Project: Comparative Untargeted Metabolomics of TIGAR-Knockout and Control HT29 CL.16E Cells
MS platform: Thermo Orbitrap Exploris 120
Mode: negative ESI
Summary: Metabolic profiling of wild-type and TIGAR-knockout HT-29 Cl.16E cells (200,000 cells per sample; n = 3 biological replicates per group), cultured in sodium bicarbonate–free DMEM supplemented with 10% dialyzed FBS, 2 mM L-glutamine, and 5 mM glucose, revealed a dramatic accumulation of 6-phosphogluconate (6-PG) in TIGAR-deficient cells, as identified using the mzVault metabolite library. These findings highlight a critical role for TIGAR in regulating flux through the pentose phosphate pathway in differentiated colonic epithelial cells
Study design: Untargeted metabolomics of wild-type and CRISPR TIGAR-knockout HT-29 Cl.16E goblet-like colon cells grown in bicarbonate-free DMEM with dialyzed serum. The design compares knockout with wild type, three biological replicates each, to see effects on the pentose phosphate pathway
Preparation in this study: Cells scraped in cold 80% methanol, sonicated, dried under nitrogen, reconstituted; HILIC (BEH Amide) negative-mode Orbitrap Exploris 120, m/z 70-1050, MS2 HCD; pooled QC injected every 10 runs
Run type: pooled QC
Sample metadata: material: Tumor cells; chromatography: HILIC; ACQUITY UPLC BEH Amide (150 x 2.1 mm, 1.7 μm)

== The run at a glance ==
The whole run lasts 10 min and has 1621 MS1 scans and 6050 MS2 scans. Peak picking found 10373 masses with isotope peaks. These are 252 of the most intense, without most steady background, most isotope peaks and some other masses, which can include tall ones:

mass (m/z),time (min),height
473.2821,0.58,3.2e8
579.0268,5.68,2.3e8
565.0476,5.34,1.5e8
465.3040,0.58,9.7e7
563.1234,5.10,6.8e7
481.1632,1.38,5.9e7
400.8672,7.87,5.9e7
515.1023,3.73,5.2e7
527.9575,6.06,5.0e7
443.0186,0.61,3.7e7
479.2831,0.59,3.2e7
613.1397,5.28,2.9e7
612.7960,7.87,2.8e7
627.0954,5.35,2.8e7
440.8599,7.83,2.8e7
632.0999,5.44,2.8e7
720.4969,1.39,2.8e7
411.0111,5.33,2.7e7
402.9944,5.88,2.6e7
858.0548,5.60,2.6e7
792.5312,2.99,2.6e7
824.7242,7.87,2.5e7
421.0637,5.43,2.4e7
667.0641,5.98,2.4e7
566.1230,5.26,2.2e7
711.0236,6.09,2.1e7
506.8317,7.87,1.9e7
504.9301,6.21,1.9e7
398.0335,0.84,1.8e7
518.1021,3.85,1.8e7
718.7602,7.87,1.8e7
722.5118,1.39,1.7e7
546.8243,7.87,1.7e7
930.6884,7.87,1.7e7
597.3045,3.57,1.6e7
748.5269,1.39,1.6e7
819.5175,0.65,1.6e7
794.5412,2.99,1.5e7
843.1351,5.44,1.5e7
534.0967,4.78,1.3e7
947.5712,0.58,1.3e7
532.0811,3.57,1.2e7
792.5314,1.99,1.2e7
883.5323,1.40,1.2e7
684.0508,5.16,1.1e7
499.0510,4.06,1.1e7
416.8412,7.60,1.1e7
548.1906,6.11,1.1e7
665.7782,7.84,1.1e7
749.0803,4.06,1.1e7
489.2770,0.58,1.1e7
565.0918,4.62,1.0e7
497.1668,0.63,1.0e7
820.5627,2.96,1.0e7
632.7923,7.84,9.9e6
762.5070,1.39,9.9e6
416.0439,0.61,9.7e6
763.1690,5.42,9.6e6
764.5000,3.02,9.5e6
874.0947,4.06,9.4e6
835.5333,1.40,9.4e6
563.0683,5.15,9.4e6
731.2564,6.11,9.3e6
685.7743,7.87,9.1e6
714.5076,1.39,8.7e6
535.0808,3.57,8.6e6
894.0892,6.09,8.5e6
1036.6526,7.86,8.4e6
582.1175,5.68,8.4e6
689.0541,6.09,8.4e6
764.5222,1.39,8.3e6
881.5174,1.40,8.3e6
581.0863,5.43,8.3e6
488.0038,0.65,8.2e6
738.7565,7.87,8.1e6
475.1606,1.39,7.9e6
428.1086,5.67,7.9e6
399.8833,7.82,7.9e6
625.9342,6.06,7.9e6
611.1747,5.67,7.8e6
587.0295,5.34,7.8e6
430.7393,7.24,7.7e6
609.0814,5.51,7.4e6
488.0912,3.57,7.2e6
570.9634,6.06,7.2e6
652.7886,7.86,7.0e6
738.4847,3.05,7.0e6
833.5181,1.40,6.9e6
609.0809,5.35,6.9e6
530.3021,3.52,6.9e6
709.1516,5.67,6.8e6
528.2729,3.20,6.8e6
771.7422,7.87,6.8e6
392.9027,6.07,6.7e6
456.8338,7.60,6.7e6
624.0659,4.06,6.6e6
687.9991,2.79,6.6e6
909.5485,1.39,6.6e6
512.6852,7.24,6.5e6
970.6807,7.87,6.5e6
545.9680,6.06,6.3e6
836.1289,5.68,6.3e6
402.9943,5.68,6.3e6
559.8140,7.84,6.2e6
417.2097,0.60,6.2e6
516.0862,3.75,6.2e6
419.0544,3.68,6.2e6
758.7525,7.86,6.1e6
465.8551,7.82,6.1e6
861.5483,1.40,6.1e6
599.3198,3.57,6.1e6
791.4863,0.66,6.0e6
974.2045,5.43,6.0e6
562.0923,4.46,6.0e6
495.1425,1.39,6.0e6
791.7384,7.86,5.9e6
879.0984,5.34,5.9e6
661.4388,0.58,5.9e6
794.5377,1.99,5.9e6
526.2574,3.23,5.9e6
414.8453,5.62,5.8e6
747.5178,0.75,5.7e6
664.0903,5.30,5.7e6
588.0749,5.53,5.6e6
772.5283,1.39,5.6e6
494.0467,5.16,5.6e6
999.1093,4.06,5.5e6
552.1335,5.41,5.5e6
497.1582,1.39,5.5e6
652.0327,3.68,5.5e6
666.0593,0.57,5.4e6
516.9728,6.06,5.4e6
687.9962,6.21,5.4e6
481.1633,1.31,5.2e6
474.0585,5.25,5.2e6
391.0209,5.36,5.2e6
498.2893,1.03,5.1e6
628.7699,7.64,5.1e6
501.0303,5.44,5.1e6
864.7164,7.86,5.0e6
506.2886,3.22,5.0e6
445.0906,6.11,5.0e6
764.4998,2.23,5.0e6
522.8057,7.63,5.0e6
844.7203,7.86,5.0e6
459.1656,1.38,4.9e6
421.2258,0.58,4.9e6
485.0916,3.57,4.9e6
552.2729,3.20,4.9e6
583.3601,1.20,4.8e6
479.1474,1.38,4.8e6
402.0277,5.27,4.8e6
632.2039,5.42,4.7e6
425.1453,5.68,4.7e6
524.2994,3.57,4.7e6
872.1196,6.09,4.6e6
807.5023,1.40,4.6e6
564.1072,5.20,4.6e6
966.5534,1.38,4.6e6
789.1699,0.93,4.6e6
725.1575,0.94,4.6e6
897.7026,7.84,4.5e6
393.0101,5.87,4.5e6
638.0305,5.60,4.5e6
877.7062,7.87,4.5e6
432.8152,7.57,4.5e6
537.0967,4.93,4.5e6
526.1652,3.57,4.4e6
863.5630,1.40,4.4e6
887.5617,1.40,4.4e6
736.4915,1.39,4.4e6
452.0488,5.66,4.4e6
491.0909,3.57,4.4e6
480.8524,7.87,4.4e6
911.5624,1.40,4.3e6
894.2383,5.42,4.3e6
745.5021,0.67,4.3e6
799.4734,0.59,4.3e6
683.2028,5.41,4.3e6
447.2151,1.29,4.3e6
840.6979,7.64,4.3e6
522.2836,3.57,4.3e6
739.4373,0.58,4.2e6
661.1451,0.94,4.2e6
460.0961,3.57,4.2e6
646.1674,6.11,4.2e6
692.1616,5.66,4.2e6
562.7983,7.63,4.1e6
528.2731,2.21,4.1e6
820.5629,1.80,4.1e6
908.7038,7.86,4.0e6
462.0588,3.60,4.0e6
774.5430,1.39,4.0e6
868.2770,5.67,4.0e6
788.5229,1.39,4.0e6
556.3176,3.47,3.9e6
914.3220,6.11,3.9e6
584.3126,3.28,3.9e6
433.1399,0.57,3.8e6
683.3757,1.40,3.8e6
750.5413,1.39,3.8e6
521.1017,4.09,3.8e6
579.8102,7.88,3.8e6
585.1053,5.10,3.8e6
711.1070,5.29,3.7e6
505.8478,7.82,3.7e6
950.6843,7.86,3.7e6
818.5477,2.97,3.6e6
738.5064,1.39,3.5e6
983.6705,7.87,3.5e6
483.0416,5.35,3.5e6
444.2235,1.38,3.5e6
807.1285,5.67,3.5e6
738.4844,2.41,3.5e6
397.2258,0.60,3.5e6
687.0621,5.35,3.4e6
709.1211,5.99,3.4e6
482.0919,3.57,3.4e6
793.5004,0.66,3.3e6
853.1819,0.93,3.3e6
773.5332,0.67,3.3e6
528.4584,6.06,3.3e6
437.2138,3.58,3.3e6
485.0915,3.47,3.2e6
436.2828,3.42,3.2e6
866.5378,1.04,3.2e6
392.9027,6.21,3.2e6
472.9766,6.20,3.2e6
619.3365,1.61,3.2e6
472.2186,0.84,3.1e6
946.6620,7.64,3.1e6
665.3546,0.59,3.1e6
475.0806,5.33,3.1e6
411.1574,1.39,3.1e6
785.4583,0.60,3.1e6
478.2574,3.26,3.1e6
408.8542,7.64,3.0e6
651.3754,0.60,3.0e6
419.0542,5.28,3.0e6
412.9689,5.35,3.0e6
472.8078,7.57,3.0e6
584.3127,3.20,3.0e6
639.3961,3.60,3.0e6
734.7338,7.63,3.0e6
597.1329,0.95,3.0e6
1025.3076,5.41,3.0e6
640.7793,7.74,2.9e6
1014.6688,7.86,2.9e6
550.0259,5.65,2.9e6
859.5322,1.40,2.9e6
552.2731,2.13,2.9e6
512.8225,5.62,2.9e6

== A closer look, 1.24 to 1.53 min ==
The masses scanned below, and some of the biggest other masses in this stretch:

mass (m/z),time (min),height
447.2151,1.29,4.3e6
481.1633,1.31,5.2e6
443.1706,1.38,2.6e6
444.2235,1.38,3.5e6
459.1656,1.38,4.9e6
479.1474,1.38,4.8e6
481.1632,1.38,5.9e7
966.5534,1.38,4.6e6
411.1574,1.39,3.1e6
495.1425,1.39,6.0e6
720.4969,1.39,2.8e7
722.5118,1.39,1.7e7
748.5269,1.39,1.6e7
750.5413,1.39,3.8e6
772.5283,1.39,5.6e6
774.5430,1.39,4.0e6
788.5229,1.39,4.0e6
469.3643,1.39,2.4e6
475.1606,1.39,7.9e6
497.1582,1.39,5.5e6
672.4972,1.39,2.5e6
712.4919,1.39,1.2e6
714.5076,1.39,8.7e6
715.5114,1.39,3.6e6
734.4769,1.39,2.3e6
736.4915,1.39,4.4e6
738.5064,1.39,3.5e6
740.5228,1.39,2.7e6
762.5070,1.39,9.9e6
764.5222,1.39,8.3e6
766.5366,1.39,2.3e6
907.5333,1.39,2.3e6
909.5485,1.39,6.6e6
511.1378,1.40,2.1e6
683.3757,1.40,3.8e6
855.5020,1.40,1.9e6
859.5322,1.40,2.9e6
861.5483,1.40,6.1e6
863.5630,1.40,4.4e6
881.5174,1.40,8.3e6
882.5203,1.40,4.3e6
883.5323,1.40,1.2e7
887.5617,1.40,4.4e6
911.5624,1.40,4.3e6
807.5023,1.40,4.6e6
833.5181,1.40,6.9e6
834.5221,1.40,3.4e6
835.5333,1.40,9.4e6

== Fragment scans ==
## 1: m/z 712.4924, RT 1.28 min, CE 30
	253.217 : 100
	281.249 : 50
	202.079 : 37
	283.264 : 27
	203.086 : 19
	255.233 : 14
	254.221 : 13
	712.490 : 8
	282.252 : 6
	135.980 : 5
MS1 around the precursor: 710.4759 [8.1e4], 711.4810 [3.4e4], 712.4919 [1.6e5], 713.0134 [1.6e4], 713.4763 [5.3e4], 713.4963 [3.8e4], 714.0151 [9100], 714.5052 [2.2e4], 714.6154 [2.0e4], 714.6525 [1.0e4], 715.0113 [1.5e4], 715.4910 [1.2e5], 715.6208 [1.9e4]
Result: C39H71NO8P-; most likely C39H72NO8P as [M-H]-. No structure assigned. Estimated probability 0.92. Likely class: Glycerophospholipids.
Peak assignments: 712.490 = C39H71NO8P- (precursor); 283.264 = C18H35O2-; 281.249 = C18H33O2-; 255.233 = C16H31O2-; 253.217 = C16H29O2-; 135.980 = C2H3NO4P-

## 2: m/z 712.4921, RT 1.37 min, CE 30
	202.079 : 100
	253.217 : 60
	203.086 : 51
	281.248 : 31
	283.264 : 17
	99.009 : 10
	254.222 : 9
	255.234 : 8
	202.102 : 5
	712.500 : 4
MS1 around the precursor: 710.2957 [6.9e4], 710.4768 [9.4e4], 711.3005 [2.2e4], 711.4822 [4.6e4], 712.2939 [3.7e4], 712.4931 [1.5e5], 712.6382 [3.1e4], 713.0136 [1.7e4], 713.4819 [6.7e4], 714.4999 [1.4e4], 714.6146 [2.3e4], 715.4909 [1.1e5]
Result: C39H71NO8P-; most likely C39H72NO8P as [M-H]-. No structure assigned. Estimated probability 0.93. Likely class: Glycerophospholipids.
Peak assignments: 712.500 = C39H71NO8P- (precursor); 283.264 = C18H35O2-; 281.248 = C18H33O2-; 255.234 = C16H31O2-; 253.217 = C16H29O2-; 99.009 = C4H3O3-

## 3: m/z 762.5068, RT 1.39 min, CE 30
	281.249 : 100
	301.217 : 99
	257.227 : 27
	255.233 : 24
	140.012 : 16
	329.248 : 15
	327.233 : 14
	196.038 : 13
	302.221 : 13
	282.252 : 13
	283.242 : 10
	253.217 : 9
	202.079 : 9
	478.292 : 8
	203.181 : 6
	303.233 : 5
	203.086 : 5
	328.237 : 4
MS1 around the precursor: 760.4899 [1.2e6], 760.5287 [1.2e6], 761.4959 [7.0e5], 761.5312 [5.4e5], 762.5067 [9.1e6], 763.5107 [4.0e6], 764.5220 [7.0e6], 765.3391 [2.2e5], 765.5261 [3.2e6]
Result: Level 3: PE 18:1_20:5 | C43H74NO8P | [M-H]-.
Peak assignments: 478.292 = C23H45NO7P-; 329.248 = C22H33O2-; 327.233 = C22H31O2-; 303.233 = C20H31O2-; 301.217 = C20H29O2-; 283.242 = C21H31-; 281.249 = C18H33O2-; 257.227 = C19H29-; 255.233 = C16H31O2-; 253.217 = C16H29O2-; 203.181 = C15H23-; 196.038 = C5H11NO5P-; 140.012 = C2H7NO4P-

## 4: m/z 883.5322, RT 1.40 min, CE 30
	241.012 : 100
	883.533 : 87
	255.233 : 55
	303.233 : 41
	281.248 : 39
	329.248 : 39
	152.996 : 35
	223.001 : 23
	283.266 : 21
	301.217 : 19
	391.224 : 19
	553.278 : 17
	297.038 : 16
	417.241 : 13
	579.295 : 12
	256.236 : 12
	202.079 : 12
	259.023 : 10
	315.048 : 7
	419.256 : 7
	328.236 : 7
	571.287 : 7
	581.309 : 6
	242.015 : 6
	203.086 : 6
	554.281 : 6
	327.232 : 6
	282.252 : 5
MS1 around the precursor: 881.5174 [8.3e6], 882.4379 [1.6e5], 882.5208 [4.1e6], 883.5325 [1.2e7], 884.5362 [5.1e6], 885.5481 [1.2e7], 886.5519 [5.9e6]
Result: [M+Na-2H]- of PI 36:2, C45H83O13P. This ion alone may not settle the call. Estimated probability 0.90.
Peak assignments: 883.533 = C45H81NaO13P- (precursor); 579.295 = C27H48O11P-; 553.278 = C25H46O11P-; 329.248 = C22H33O2-; 327.232 = C22H31O2-; 303.233 = C20H31O2-; 301.217 = C20H29O2-; 281.248 = C18H33O2-; 255.233 = C16H31O2-

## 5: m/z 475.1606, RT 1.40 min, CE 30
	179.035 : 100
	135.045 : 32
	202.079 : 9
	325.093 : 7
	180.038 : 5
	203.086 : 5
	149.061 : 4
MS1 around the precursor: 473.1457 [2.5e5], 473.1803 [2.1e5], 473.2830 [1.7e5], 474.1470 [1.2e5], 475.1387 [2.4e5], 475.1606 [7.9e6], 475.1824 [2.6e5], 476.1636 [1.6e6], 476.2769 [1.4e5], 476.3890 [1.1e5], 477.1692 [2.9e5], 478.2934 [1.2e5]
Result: C24H27O10-; most likely C24H28O10 as [M-H]-. No structure assigned. Estimated probability 0.86.
Peak assignments: 325.093 = C15H17O8-; 179.035 = C9H7O4-; 149.061 = C9H9O2-; 135.045 = C8H7O2-

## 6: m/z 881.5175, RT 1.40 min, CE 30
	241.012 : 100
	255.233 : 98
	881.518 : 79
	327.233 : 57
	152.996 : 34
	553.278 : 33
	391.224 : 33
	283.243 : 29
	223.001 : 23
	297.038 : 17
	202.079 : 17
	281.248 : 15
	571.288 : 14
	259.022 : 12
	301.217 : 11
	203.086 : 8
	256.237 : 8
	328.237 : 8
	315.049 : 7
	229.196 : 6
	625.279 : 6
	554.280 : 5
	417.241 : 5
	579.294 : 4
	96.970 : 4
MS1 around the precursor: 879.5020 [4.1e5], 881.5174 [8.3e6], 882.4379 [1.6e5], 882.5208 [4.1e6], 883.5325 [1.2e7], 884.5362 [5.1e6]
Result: phosphatidylinositol; PI 16:0_22:6; C47H79O13P; [M-H]-.
Peak assignments: 881.518 = C47H78O13P- (precursor); 625.279 = C31H46O11P-; 579.294 = C27H48O11P-; 571.288 = C25H48O12P-; 553.278 = C25H46O11P-; 417.241 = C21H38O6P-; 391.224 = C19H36O6P-; 327.233 = C22H31O2-; 315.049 = C9H16O10P-; 301.217 = C20H29O2-; 297.038 = C9H14O9P-; 283.243 = C21H31-; 281.248 = C18H33O2-; 259.022 = C6H12O9P-; 255.233 = C16H31O2-; 241.012 = C6H10O8P-; 229.196 = C17H25-; 223.001 = C6H8O7P-; 152.996 = C3H6O5P-; 96.970 = H2O4P-

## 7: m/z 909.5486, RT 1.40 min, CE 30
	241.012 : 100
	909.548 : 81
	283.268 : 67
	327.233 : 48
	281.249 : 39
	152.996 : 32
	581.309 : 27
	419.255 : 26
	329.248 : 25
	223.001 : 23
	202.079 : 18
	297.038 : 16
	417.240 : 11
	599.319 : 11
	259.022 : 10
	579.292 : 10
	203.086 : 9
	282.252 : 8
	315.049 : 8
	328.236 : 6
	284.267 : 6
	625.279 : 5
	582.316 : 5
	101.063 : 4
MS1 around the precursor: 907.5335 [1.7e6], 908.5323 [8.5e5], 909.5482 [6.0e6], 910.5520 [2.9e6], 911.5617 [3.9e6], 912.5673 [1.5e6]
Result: Fragments are those of a phosphatidylinositol. Mass fits PI 18:1_22:5, C49H83O13P, as [M-H]-. Double-bond positions are not determined.
Peak assignments: 909.548 = C49H82O13P- (precursor); 625.279 = C31H46O11P-; 599.319 = C27H52O12P-; 581.309 = C27H50O11P-; 579.292 = C27H48O11P-; 419.255 = C21H40O6P-; 417.240 = C21H38O6P-; 329.248 = C22H33O2-; 327.233 = C22H31O2-; 315.049 = C9H16O10P-; 297.038 = C9H14O9P-; 281.249 = C18H33O2-; 259.022 = C6H12O9P-; 241.012 = C6H10O8P-; 223.001 = C6H8O7P-; 152.996 = C3H6O5P-

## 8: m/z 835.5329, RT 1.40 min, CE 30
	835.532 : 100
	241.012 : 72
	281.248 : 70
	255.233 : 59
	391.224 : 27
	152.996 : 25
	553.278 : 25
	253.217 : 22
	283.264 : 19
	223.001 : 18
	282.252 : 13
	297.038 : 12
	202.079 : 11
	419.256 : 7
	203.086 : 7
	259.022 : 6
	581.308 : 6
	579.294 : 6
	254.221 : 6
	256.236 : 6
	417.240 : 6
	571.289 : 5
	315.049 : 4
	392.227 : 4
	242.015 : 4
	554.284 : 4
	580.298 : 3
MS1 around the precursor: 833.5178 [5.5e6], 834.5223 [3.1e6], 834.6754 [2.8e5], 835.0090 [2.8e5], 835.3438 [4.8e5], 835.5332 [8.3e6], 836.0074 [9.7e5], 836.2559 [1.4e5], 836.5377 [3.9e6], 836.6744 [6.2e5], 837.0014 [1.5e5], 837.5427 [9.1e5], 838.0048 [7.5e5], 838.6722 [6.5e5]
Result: Fragments are those of a phosphatidylinositol. Mass fits PI 16:0_18:1, C43H81O13P, as [M-H]-.
Peak assignments: 835.532 = C43H80O13P- (precursor); 581.308 = C27H50O11P-; 579.294 = C27H48O11P-; 571.289 = C25H48O12P-; 553.278 = C25H46O11P-; 419.256 = C21H40O6P-; 417.240 = C21H38O6P-; 391.224 = C19H36O6P-; 315.049 = C9H16O10P-; 297.038 = C9H14O9P-; 283.264 = C18H35O2-; 281.248 = C18H33O2-; 259.022 = C6H12O9P-; 255.233 = C16H31O2-; 253.217 = C16H29O2-; 241.012 = C6H10O8P-; 223.001 = C6H8O7P-; 152.996 = C3H6O5P-

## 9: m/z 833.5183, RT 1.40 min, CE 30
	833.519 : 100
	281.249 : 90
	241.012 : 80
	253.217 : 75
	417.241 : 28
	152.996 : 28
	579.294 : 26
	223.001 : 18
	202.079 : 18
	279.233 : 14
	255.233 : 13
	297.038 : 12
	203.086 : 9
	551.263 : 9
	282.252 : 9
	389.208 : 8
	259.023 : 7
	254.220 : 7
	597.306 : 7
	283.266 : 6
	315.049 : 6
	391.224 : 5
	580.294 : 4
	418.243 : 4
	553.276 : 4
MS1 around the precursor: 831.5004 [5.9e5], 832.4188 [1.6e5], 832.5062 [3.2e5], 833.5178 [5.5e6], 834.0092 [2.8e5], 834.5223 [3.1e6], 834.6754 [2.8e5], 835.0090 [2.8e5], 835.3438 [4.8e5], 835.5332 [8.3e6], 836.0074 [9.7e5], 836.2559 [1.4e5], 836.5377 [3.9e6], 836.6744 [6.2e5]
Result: PI 16:1_18:1, C43H79O13P, [M-H]-; phosphatidylinositol by its class-specific fragments.
Peak assignments: 833.519 = C43H78O13P- (precursor); 597.306 = C27H50O12P-; 579.294 = C27H48O11P-; 553.276 = C25H46O11P-; 551.263 = C25H44O11P-; 417.241 = C21H38O6P-; 315.049 = C9H16O10P-; 297.038 = C9H14O9P-; 281.249 = C18H33O2-; 279.233 = C18H31O2-; 259.023 = C6H12O9P-; 255.233 = C16H31O2-; 253.217 = C16H29O2-; 241.012 = C6H10O8P-; 223.001 = C6H8O7P-; 152.996 = C3H6O5P-

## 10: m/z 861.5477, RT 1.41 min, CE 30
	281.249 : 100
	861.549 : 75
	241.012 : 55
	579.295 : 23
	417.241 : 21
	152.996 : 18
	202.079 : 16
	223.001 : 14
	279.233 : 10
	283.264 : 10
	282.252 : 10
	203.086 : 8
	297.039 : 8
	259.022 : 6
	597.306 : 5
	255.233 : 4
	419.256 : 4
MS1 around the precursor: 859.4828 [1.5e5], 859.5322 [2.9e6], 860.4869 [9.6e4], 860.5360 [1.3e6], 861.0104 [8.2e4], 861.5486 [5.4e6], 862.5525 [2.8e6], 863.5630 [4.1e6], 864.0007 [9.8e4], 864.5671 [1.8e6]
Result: Elutes with scan 4, and together they fit one molecule, C45H83O13P, as [M+Na-2H]- there and [M-H]- here. Lipid: PI 18:1_18:1 (C45H83O13P, [M-H]-).
Peak assignments: 861.549 = C45H82O13P- (precursor); 597.306 = C27H50O12P-; 579.295 = C27H48O11P-; 419.256 = C21H40O6P-; 417.241 = C21H38O6P-; 297.039 = C9H14O9P-; 283.264 = C18H35O2-; 281.249 = C18H33O2-; 279.233 = C18H31O2-; 259.022 = C6H12O9P-; 255.233 = C16H31O2-; 241.012 = C6H10O8P-; 223.001 = C6H8O7P-; 152.996 = C3H6O5P-

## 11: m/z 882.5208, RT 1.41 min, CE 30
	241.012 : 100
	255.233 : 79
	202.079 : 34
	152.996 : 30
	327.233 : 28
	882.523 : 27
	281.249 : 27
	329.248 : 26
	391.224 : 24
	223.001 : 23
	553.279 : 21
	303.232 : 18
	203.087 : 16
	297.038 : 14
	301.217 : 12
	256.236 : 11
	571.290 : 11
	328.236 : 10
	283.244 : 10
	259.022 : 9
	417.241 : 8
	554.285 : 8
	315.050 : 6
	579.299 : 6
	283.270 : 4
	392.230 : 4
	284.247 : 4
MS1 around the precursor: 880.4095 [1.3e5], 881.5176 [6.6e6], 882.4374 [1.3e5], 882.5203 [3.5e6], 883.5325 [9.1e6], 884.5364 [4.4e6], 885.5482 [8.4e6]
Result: [M-H]- of PI 38:6, C47H79O13P. What was isolated is the M+1 isotope of that ion. Estimated probability 0.92.

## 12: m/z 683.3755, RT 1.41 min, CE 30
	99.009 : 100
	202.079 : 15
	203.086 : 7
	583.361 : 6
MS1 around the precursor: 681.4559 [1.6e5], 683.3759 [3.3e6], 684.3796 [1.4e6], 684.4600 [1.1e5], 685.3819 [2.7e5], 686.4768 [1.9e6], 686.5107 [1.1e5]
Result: Tentative formulas, best first: C34H55N2O12- 0.37. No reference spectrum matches.

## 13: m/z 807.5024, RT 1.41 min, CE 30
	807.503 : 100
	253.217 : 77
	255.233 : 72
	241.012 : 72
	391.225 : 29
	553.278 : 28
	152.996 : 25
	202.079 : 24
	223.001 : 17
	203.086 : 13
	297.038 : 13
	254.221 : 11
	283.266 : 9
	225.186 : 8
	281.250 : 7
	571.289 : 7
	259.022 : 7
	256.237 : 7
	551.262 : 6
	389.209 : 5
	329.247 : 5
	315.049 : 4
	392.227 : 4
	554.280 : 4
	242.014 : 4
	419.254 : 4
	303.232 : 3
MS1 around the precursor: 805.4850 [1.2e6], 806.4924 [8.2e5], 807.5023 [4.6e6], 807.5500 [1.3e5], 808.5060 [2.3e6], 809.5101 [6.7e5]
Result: Fragments are those of a phosphatidylinositol. Mass fits PI 16:0_16:1, C41H77O13P, as [M-H]-.
Peak assignments: 807.503 = C41H76O13P- (precursor); 571.289 = C25H48O12P-; 553.278 = C25H46O11P-; 551.262 = C25H44O11P-; 391.225 = C19H36O6P-; 389.209 = C19H34O6P-; 329.247 = C22H33O2-; 315.049 = C9H16O10P-; 297.038 = C9H14O9P-; 281.250 = C18H33O2-; 259.022 = C6H12O9P-; 255.233 = C16H31O2-; 253.217 = C16H29O2-; 241.012 = C6H10O8P-; 225.186 = C14H25O2-; 223.001 = C6H8O7P-; 152.996 = C3H6O5P-

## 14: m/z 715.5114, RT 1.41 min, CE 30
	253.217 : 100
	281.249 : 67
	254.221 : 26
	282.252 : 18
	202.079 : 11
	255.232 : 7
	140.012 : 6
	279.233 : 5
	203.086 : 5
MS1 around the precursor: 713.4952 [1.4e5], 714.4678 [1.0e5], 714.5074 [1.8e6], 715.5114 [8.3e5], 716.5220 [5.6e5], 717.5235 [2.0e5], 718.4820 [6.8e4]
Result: [M-H]- of PE 34:2, C39H74NO8P. What was isolated is the M+1 isotope of that ion. Estimated probability 0.91.

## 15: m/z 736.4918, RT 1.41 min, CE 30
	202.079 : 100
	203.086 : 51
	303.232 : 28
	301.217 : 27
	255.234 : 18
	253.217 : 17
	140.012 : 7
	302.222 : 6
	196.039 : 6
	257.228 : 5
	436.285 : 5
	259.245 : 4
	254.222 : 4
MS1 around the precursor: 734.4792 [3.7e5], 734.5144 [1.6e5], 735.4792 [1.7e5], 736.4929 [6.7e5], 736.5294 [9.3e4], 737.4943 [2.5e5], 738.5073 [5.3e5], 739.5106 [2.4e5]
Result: Level 3: PE 36:5 | C41H72NO8P | [M-H]-.
Peak assignments: 303.232 = C20H31O2-; 301.217 = C20H29O2-; 257.228 = C19H29-; 253.217 = C16H29O2-; 140.012 = C2H7NO4P-

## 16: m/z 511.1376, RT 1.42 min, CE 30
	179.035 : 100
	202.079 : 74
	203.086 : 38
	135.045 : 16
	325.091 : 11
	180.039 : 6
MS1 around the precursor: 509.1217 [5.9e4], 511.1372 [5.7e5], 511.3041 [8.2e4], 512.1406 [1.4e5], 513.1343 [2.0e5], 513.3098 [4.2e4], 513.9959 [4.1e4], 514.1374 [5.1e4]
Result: Appears at about the same time as scan 5, and the two masses fit one molecule, C24H28O10, as [M-H]- there and [M+Cl]- here. The ion is then C24H28ClO10-.
Peak assignments: 179.035 = C9H7O4-; 135.045 = C8H7O2-

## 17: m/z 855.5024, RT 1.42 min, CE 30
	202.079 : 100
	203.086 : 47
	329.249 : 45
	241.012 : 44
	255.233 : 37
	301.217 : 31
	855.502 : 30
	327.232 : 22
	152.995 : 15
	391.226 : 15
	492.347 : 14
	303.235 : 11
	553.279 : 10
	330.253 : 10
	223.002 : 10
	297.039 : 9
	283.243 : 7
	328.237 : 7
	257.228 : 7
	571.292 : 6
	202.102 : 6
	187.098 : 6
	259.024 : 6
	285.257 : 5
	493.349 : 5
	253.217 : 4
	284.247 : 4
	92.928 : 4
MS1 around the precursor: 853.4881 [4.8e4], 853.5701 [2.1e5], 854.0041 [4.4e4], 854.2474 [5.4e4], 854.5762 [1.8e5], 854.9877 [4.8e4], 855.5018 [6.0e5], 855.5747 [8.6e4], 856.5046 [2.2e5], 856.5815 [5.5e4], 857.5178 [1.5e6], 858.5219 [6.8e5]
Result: Appears at about the same time as scan 9, and the two masses fit one molecule, C43H79O13P, as [M-H]- there and [M+Na-2H]- here. Likely the lipid PI 34:2 (C43H79O13P, [M+Na-2H]-). This ion alone may not settle the call. Estimated probability 0.88.
Peak assignments: 855.502 = C43H77NaO13P- (precursor); 553.279 = C25H46O11P-; 492.347 = C29H48O6-•; 329.249 = C22H33O2-; 327.232 = C22H31O2-; 301.217 = C20H29O2-; 297.039 = C16H9O6-; 283.243 = C21H31-; 257.228 = C19H29-; 255.233 = C16H31O2-; 253.217 = C16H29O2-; 187.098 = C9H15O4-

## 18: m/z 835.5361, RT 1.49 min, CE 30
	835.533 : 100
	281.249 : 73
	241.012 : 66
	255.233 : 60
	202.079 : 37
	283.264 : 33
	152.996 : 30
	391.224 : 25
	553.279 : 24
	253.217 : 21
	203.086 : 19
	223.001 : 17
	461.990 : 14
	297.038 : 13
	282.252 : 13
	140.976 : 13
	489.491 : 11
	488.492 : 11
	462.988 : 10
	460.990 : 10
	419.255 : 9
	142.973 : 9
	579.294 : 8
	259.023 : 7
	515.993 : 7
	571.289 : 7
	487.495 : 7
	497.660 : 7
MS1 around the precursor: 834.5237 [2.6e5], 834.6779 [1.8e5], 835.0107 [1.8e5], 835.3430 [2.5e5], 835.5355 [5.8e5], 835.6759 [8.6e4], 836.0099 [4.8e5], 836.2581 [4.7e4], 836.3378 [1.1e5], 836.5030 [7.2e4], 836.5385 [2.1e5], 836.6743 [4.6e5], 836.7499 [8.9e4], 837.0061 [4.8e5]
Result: The ion is C43H80O13P-. Estimated probability 0.99. Likely class: Glycerophospholipids.
Peak assignments: 835.533 = C43H80O13P- (precursor); 579.294 = C27H48O11P-; 571.289 = C25H48O12P-; 553.279 = C25H46O11P-; 419.255 = C21H40O6P-; 391.224 = C19H36O6P-; 297.038 = C9H14O9P-; 283.264 = C18H35O2-; 281.249 = C18H33O2-; 259.023 = C6H12O9P-; 255.233 = C16H31O2-; 253.217 = C16H29O2-; 241.012 = C6H10O8P-; 223.001 = C6H8O7P-; 152.996 = C3H6O5P-

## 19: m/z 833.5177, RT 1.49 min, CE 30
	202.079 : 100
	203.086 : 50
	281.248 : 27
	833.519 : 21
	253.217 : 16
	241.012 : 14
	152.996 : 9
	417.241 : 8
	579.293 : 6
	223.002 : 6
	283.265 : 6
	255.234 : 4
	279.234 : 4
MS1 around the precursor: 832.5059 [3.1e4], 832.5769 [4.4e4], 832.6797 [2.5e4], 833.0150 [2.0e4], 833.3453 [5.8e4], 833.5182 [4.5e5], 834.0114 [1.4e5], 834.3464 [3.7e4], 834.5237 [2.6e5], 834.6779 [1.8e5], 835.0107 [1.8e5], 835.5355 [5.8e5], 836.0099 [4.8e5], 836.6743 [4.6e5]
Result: Lipid: PI 16:1_18:1 (C43H79O13P, [M-H]-).
Peak assignments: 833.519 = C43H78O13P- (precursor); 579.293 = C27H48O11P-; 417.241 = C21H38O6P-; 283.265 = C18H35O2-; 281.248 = C18H33O2-; 279.234 = C18H31O2-; 253.217 = C16H29O2-; 241.012 = C6H10O8P-; 223.002 = C6H8O7P-; 152.996 = C3H6O5P-

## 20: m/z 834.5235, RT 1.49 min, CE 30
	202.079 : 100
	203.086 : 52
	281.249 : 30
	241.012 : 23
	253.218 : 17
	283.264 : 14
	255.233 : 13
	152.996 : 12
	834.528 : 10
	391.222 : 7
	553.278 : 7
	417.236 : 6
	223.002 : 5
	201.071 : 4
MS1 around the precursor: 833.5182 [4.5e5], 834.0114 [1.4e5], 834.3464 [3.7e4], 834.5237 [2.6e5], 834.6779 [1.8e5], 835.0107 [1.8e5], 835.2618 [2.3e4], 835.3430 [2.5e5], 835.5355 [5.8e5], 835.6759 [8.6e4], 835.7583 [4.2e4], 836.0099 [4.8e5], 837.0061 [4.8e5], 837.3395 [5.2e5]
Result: Likely the lipid PI 34:2 (C43H79O13P, [M-H]-). What was isolated is the M+1 isotope of that ion. Estimated probability 0.84. The spectrum may be mixed.

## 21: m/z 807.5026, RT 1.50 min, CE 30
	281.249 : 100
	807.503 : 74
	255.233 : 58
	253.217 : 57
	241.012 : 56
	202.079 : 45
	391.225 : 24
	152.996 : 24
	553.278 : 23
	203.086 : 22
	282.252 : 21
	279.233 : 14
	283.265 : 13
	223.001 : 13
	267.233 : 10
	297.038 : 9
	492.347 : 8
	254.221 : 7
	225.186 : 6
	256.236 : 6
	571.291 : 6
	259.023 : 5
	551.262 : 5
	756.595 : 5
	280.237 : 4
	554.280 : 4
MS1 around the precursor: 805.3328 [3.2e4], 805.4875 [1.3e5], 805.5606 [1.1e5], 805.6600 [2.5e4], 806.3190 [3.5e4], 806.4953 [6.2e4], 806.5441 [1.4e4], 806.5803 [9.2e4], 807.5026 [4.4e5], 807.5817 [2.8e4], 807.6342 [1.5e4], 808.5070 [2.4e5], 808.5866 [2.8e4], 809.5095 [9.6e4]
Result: The fragments point to phosphatidylinositol: PI 16:0_16:1, C41H77O13P, [M-H]-.
Peak assignments: 807.503 = C41H76O13P- (precursor); 571.291 = C25H48O12P-; 553.278 = C25H46O11P-; 551.262 = C25H44O11P-; 391.225 = C19H36O6P-; 297.038 = C9H14O9P-; 283.265 = C18H35O2-; 281.249 = C18H33O2-; 279.233 = C18H31O2-; 267.233 = C17H31O2-; 259.023 = C6H12O9P-; 255.233 = C16H31O2-; 253.217 = C16H29O2-; 241.012 = C6H10O8P-; 225.186 = C14H25O2-; 223.001 = C6H8O7P-; 152.996 = C3H6O5P-

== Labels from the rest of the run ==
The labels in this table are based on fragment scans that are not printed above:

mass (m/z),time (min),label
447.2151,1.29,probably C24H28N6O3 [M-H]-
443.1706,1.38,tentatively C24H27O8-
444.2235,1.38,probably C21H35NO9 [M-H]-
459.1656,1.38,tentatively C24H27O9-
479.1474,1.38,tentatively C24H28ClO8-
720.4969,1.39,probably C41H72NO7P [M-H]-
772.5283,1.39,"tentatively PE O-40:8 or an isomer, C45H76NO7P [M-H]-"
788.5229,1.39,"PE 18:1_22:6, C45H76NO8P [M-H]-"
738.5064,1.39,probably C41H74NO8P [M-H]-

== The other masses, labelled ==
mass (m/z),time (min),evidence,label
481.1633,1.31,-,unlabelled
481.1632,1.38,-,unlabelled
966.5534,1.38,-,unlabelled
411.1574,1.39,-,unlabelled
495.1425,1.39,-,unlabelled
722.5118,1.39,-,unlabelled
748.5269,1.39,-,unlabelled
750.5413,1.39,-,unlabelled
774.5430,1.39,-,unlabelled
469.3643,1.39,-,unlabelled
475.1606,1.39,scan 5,probably C24H28O10 [M-H]-
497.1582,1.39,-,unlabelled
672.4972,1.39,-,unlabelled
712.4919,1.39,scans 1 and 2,probably C39H72NO8P [M-H]-
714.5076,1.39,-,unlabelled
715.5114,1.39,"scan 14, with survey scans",probably an isotope peak of 714.5076
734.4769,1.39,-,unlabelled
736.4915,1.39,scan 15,"PE 36:5, C41H72NO8P [M-H]-"
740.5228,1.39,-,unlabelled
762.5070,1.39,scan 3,"PE 18:1_20:5, C43H74NO8P [M-H]-"
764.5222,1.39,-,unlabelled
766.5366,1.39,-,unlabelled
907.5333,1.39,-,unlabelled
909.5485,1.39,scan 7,"PI 18:1_22:5, C49H83O13P [M-H]-"
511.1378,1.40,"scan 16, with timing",probably [M+Cl]- of the molecule that gives 475.1606 (C24H28O10)
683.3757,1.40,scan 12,unlabelled
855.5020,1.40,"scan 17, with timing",probably [M+Na-2H]- of the molecule that gives 833.5181 (PI 16:1_18:1)
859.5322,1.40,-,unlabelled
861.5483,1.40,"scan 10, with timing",probably [M-H]- of the molecule that gives 883.5323 (likely PI 36:2)
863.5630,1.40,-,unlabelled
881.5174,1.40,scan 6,"PI 16:0_22:6, C47H79O13P [M-H]-"
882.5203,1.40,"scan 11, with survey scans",probably an isotope peak of 881.5174
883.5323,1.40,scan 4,"likely PI 36:2, C45H83O13P [M+Na-2H]-"
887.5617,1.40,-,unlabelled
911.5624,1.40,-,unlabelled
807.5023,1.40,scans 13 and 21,"PI 16:0_16:1, C41H77O13P [M-H]-"
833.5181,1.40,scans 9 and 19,"PI 16:1_18:1, C43H79O13P [M-H]-"
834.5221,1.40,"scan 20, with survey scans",probably an isotope peak of 833.5181
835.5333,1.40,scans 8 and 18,"PI 16:0_18:1, C43H81O13P [M-H]-"

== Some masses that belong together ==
- At 1.39 min, 2 masses probably come from one molecule, C24H28O10: 475.1606 [M-H]- and 511.1378 [M+Cl]-.
- At 1.40 min, 2 masses probably come from one molecule, likely PI 36:2 (C45H83O13P): 883.5323 [M+Na-2H]- and 861.5483 [M-H]-.
- At 1.40 min, 2 masses probably come from one molecule, PI 16:1_18:1 (C43H79O13P): 833.5181 [M-H]- and 855.5020 [M+Na-2H]-.